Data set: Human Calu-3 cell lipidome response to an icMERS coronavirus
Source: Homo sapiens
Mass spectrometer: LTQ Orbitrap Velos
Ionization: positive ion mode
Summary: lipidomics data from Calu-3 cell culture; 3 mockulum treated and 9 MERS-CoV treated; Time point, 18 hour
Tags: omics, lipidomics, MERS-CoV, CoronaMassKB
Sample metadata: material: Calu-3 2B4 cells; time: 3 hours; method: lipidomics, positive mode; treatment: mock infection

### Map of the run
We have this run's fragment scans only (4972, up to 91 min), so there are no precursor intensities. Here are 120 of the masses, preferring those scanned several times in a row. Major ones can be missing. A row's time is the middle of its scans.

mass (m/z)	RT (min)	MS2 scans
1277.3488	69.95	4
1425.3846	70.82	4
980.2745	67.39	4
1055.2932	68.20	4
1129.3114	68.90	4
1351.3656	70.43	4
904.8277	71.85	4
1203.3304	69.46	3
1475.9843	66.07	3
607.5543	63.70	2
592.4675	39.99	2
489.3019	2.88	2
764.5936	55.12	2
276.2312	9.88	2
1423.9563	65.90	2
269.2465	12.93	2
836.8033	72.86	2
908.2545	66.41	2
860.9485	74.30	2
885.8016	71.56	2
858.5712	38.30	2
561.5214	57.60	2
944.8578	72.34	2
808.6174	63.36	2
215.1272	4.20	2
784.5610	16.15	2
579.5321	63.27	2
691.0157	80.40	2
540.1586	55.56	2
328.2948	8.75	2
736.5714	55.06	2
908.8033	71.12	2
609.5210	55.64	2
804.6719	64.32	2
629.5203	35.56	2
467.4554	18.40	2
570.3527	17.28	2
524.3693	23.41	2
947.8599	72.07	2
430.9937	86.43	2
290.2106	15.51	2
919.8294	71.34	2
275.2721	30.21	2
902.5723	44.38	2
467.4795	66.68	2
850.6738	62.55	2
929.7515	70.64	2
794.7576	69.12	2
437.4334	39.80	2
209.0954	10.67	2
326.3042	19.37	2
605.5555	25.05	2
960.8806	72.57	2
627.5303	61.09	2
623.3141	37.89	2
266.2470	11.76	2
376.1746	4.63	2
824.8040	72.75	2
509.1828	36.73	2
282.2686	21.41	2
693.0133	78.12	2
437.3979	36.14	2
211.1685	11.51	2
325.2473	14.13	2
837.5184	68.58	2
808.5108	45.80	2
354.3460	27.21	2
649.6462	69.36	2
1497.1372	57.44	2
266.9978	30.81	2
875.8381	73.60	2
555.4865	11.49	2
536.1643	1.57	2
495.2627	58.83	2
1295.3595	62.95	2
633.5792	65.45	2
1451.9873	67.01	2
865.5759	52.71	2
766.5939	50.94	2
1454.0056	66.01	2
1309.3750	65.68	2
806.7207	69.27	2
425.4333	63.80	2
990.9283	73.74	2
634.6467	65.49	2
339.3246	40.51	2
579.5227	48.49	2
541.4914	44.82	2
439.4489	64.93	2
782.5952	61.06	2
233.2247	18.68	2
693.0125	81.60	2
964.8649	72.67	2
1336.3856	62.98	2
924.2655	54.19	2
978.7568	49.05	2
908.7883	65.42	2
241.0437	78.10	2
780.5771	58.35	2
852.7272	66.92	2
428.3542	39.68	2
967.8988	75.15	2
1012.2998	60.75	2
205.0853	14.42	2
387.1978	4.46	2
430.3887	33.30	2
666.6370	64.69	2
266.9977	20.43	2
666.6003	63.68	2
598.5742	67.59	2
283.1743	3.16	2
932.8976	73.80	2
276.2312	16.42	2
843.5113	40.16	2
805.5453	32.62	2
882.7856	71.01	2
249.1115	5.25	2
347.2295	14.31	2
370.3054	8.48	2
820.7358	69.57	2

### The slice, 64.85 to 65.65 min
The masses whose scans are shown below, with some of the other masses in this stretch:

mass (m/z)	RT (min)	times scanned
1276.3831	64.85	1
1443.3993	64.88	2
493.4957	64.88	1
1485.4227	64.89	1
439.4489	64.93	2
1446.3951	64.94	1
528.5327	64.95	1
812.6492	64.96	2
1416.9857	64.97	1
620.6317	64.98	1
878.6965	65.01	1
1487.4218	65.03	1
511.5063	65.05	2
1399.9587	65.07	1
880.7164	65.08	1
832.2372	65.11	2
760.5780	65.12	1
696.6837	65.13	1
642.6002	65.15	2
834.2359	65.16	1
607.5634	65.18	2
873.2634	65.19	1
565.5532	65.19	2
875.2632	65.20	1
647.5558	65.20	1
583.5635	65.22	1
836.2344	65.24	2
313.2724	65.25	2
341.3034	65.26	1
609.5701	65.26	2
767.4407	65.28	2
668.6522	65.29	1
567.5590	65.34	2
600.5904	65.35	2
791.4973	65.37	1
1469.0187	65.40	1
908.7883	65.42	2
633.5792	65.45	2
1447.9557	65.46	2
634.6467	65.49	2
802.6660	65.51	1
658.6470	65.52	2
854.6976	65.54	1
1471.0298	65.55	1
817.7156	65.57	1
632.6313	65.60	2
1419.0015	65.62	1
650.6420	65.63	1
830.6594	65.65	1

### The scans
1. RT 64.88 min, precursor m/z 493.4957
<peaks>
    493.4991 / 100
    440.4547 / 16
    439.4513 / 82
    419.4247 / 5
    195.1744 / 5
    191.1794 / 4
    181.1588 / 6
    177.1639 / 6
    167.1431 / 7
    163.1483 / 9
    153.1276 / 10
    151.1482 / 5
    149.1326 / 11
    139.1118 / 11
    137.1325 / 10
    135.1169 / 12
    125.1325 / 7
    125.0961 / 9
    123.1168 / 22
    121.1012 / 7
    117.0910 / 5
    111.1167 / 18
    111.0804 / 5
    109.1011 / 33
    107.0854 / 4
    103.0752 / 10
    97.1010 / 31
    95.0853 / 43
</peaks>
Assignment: Ion formula probably C33H65O2+. A better scan would help confirm this.
Peak assignments: 493.4991 C33H65O2+ (precursor); 439.4513 C29H59O2+ (C4H6 lost); 419.4247 C29H55O+ (C4H10O lost); 195.1744 C13H23O+; 191.1794 C14H23+; 181.1588 C12H21O+; 177.1639 C13H21+; 167.1431 C11H19O+; 163.1483 C12H19+; 153.1276 C10H17O+; 151.1482 C11H19+; 149.1326 C11H17+; 139.1118 C9H15O+; 137.1325 C10H17+; 135.1169 C10H15+; 125.1325 C9H17+; 125.0961 C8H13O+; 123.1168 C9H15+; 121.1012 C9H13+; 117.0910 C6H13O2+; 111.1167 C8H15+; 111.0804 C7H11O+; 109.1011 C8H13+; 107.0854 C8H11+; 103.0752 C5H11O2+; 97.1010 C7H13+; 95.0853 C7H11+

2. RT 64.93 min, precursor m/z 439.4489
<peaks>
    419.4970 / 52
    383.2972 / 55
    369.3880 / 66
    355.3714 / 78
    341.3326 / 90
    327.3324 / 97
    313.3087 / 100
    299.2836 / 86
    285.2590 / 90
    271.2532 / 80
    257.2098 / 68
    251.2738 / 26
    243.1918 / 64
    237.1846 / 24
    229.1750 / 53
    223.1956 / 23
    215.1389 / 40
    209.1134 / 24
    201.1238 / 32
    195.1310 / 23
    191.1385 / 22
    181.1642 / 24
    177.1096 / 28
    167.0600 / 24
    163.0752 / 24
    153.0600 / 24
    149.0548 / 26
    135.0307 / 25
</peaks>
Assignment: Ion formula probably C29H59O2+. Some main peaks are unassigned, so the spectrum may be mixed.

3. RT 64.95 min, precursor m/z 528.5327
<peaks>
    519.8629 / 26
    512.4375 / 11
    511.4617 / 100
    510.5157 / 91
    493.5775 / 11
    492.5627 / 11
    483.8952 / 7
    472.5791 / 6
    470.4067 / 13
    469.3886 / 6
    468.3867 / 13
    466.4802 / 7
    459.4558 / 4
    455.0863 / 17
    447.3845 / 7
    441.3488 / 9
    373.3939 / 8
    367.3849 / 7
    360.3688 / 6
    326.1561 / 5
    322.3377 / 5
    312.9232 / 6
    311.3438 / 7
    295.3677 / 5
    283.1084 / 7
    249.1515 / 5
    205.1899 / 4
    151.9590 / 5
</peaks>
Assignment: Ion formula probably C33H70NO3+. A better scan would help confirm this.

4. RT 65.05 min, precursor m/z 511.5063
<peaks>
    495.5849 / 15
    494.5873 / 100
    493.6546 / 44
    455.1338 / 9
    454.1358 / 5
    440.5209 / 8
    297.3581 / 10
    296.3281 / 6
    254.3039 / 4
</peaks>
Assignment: Reads as inorganic or metal-containing ion.

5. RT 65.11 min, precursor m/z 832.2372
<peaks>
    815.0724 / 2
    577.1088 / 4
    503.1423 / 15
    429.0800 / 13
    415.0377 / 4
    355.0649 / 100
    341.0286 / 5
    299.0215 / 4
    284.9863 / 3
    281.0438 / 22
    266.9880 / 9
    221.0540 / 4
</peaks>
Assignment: Reads as siloxane background ion. A better scan would help confirm this.

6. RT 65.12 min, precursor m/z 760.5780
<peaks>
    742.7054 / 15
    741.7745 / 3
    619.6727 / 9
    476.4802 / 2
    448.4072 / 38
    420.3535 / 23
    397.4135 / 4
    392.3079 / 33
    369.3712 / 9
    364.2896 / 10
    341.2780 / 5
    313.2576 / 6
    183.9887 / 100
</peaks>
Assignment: Ion formula probably C42H83NO8P+. A better scan would help confirm this.

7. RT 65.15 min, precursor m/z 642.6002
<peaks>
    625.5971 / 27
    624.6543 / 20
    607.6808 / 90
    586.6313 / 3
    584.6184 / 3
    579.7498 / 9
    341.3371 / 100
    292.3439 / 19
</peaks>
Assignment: Ion formula probably C39H80NO5+. A better scan would help confirm this.

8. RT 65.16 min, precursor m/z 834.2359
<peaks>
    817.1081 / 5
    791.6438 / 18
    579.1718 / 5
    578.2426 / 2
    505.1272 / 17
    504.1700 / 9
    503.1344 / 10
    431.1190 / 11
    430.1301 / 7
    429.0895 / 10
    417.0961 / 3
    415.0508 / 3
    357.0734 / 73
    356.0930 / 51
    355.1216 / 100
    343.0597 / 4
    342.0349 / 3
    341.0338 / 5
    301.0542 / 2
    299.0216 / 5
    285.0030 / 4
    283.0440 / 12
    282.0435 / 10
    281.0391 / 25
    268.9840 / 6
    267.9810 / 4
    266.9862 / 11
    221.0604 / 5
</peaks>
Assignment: Reads as siloxane background ion. A better scan would help confirm this.

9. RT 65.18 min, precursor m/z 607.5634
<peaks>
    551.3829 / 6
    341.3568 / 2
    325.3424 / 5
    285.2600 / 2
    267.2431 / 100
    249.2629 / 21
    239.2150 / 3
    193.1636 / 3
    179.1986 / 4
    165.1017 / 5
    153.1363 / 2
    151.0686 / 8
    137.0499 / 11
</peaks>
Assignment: Ion formula probably C39H75O4+. A better scan would help confirm this.

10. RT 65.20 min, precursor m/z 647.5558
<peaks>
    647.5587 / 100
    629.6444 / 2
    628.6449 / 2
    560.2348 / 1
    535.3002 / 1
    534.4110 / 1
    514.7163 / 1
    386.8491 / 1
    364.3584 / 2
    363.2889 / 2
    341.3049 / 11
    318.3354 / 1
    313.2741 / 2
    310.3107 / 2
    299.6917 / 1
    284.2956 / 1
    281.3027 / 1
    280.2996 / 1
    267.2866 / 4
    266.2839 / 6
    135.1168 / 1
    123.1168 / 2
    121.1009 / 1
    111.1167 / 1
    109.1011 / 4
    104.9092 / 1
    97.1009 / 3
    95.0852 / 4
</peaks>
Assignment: C39H76NaO5+; most likely C39H76O5 as [M+Na]+. No structure assigned.
Peak assignments: 647.5587 C39H76NaO5+ (precursor); 341.3049 C21H41O3+; 313.2741 C19H37O3+; 135.1168 C10H15+; 123.1168 C9H15+; 121.1009 C9H13+; 111.1167 C8H15+; 109.1011 C8H13+; 97.1009 C7H13+; 95.0852 C7H11+

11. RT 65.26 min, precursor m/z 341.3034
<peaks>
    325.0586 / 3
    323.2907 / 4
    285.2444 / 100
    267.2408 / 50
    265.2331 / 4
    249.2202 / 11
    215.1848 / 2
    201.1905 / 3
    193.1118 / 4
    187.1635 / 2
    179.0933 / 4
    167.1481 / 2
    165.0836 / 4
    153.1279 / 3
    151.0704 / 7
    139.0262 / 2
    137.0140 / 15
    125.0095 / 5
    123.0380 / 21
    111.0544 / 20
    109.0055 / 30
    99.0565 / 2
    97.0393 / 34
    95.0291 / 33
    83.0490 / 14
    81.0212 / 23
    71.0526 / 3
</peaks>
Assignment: Ion formula probably C21H41O3+. A better scan would help confirm this. Some main peaks are unassigned, so the spectrum may be mixed.

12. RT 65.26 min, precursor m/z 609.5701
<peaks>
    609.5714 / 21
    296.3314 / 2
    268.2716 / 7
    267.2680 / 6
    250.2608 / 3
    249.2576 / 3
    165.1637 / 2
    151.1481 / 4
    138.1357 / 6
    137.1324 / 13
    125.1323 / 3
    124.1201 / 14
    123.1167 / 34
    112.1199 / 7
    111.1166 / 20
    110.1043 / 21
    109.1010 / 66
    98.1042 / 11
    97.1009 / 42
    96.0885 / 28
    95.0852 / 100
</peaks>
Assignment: Ion formula probably C39H75O4+. The selected precursor is its M+2 isotope peak.

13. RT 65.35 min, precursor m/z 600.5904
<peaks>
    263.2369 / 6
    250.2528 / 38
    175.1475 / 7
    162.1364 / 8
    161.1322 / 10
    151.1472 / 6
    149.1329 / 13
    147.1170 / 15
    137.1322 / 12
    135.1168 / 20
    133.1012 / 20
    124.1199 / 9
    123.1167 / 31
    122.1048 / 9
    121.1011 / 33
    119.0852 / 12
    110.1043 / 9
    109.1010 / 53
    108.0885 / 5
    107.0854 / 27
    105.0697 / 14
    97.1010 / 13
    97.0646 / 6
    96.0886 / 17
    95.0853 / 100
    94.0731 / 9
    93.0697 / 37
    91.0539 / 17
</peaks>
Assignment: Tentative formulas, best first: C37H78NO4+, score 0.79. Top candidate: [M+NH4]+ of C37H74O4. Under C37H78NO4+: fragment formulas: 263.2369 C18H31O+, 250.2528 C17H32N+, 175.1475 C13H19+, 161.1322 C12H17+, 151.1472 C11H19+, 149.1329 C11H17+, 147.1170 C11H15+, 137.1322 C10H17+, 135.1168 C10H15+, 133.1012 C10H13+, 123.1167 C9H15+, 121.1011 C9H13+, 119.0852 C9H11+, 109.1010 C8H13+, 107.0854 C8H11+, 105.0697 C8H9+, 97.1010 C7H13+, 97.0646 C6H9O+, 95.0853 C7H11+, 93.0697 C7H9+, 91.0539 C7H7+. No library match.

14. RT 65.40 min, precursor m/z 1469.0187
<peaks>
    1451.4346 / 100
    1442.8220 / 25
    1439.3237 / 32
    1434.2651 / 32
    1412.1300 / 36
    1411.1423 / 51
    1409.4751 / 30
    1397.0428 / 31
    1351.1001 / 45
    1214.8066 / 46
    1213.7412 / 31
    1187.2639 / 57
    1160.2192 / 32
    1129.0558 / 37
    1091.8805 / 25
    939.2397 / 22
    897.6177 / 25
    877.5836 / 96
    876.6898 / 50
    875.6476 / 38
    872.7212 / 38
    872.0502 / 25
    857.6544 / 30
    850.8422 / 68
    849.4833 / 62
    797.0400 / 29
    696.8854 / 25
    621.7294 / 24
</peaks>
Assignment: Ion formula probably C81H148NO17P2+. A better scan would help confirm this. Some main peaks are unassigned, so the spectrum may be mixed.

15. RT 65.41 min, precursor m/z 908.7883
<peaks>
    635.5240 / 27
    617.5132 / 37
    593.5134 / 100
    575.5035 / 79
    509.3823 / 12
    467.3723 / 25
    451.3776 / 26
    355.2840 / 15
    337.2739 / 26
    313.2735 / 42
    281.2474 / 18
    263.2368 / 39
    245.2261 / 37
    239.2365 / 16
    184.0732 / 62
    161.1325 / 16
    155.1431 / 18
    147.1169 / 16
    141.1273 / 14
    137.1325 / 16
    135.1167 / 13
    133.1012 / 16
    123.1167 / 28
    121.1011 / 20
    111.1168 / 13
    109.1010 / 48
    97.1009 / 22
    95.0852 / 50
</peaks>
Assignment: Low-mass fragments fit 161.1325 C12H17+, 155.1431 C10H19O+, 147.1169 C11H15+, 141.1273 C9H17O+, 137.1325 C10H17+, 135.1167 C10H15+, 133.1012 C10H13+, 123.1167 C9H15+, 121.1011 C9H13+, 111.1168 C8H15+, 109.1010 C8H13+, 97.1009 C7H13+, 95.0852 C7H11+. Formula: undetermined. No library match.

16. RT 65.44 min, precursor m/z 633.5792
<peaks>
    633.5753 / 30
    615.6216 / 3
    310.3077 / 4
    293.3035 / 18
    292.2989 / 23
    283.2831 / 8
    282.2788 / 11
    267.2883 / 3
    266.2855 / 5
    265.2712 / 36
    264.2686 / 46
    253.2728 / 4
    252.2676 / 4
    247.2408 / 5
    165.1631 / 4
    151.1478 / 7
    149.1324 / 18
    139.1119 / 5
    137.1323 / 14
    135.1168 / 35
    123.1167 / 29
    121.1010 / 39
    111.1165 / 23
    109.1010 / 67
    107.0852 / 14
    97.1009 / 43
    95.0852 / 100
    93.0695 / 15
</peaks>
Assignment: Ion formula probably C41H77O4+. A better scan would help confirm this.
Peak assignments: 633.5753 C41H77O4+ (precursor); 165.1631 C12H21+; 151.1478 C11H19+; 149.1324 C11H17+; 139.1119 C9H15O+; 137.1323 C10H17+; 135.1168 C10H15+; 123.1167 C9H15+; 121.1010 C9H13+; 111.1165 C8H15+; 109.1010 C8H13+; 107.0852 C8H11+; 97.1009 C7H13+; 95.0852 C7H11+; 93.0695 C7H9+

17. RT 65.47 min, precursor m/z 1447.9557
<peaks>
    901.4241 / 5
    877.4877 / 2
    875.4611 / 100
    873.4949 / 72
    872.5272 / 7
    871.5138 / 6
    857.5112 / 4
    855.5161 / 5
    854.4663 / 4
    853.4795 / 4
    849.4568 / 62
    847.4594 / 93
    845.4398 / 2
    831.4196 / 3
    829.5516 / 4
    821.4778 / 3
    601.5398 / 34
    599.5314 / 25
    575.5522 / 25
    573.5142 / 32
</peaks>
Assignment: Ion formula probably C79H142NaO17P2+. This ion alone may not settle the call. Some main peaks are unassigned, so the spectrum may be mixed.

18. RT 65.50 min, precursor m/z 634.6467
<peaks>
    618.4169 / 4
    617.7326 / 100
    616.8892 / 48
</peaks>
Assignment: Ion formula probably C42H84NO2+. Some main peaks are unassigned, so the spectrum may be mixed.

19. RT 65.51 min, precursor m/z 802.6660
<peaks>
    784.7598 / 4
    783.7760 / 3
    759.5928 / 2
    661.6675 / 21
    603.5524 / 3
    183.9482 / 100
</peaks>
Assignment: Ion formula C46H93NO7P+; adduct and structure open. A better scan would help confirm this. Some main peaks are unassigned, so the spectrum may be mixed.

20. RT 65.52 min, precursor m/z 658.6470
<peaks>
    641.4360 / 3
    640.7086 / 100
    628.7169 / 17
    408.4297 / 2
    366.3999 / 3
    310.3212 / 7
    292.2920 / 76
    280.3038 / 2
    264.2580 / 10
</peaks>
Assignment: Ion formula C44H84NO2+; adduct and structure open. A better scan would help confirm this. Some main peaks are unassigned, so the spectrum may be mixed.

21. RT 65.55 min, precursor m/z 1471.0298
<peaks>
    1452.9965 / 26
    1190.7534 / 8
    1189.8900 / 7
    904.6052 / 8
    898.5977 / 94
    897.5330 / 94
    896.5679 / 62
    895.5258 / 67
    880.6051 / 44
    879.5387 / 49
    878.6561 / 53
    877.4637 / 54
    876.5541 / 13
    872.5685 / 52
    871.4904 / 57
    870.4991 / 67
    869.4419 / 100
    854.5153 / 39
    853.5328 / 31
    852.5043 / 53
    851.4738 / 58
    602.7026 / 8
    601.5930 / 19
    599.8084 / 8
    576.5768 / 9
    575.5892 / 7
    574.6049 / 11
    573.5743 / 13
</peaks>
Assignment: Ion formula probably C81H150NO17P2+. A better scan would help confirm this. Some main peaks are unassigned, so the spectrum may be mixed.

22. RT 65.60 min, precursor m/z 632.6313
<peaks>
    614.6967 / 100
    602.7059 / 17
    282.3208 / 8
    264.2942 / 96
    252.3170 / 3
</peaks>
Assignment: Ion formula C42H82NO2+; adduct and structure open. A better scan would help confirm this. Some main peaks are unassigned, so the spectrum may be mixed.

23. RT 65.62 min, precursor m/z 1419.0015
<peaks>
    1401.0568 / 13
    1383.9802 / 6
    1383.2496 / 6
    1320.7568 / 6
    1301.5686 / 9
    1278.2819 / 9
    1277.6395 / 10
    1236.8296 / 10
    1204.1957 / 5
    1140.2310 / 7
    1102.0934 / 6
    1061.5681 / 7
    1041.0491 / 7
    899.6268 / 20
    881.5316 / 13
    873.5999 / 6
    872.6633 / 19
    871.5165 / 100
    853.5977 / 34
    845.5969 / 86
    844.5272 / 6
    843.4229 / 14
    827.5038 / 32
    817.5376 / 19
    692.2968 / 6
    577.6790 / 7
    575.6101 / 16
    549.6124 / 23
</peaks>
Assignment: Ion formula probably C77H146NO17P2+. Some main peaks are unassigned, so the spectrum may be mixed.

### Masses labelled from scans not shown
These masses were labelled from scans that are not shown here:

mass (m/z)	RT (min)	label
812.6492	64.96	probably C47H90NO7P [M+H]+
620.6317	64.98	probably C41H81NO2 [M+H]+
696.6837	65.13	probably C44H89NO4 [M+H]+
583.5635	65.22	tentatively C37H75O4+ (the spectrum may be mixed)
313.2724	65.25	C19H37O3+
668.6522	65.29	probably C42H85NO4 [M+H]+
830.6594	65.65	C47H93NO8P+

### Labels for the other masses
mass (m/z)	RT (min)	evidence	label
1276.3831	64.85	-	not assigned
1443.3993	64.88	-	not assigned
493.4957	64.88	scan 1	tentatively C33H65O2+
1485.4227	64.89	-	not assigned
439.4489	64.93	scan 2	tentatively C29H59O2+ (the spectrum may be mixed)
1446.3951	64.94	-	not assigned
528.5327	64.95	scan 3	tentatively C33H70NO3+
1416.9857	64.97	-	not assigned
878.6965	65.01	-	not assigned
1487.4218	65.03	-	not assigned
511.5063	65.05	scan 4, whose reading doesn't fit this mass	not assigned
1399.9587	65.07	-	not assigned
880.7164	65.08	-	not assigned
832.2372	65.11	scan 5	probably a siloxane background ion
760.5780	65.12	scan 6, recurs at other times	tentatively C42H83NO8P+ (perhaps background, or a peak's tail)
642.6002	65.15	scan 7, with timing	probably [M+NH4]+ of the molecule that gives 647.5558 (C39H76O5)
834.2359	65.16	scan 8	probably a siloxane background ion
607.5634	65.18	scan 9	tentatively C39H75O4+
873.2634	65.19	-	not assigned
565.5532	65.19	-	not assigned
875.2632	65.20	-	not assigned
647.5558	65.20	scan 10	probably C39H76O5 [M+Na]+
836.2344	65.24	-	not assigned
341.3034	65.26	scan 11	tentatively C21H41O3+ (the spectrum may be mixed)
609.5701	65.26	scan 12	perhaps an isotope peak of C39H75O4+
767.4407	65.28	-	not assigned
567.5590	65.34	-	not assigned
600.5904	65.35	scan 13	not assigned
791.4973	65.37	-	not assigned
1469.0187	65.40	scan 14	tentatively C81H148NO17P2+ (the spectrum may be mixed)
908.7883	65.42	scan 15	not assigned
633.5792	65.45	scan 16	tentatively C41H77O4+
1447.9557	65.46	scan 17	tentatively C79H142NaO17P2+ (the spectrum may be mixed)
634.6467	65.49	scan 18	tentatively C42H84NO2+ (the spectrum may be mixed)
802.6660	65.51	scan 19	probably C46H93NO7P+ (the spectrum may be mixed)
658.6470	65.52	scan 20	probably C44H84NO2+ (the spectrum may be mixed)
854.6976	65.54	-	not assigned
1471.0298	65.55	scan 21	tentatively C81H150NO17P2+ (the spectrum may be mixed)
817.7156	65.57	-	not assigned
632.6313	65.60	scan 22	probably C42H82NO2+ (the spectrum may be mixed)
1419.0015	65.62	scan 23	tentatively C77H146NO17P2+ (the spectrum may be mixed)
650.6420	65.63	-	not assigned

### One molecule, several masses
- At 65.20 min, 2 masses probably come from one molecule, C39H76O5: 647.5558 [M+Na]+ and 642.6002 [M+NH4]+.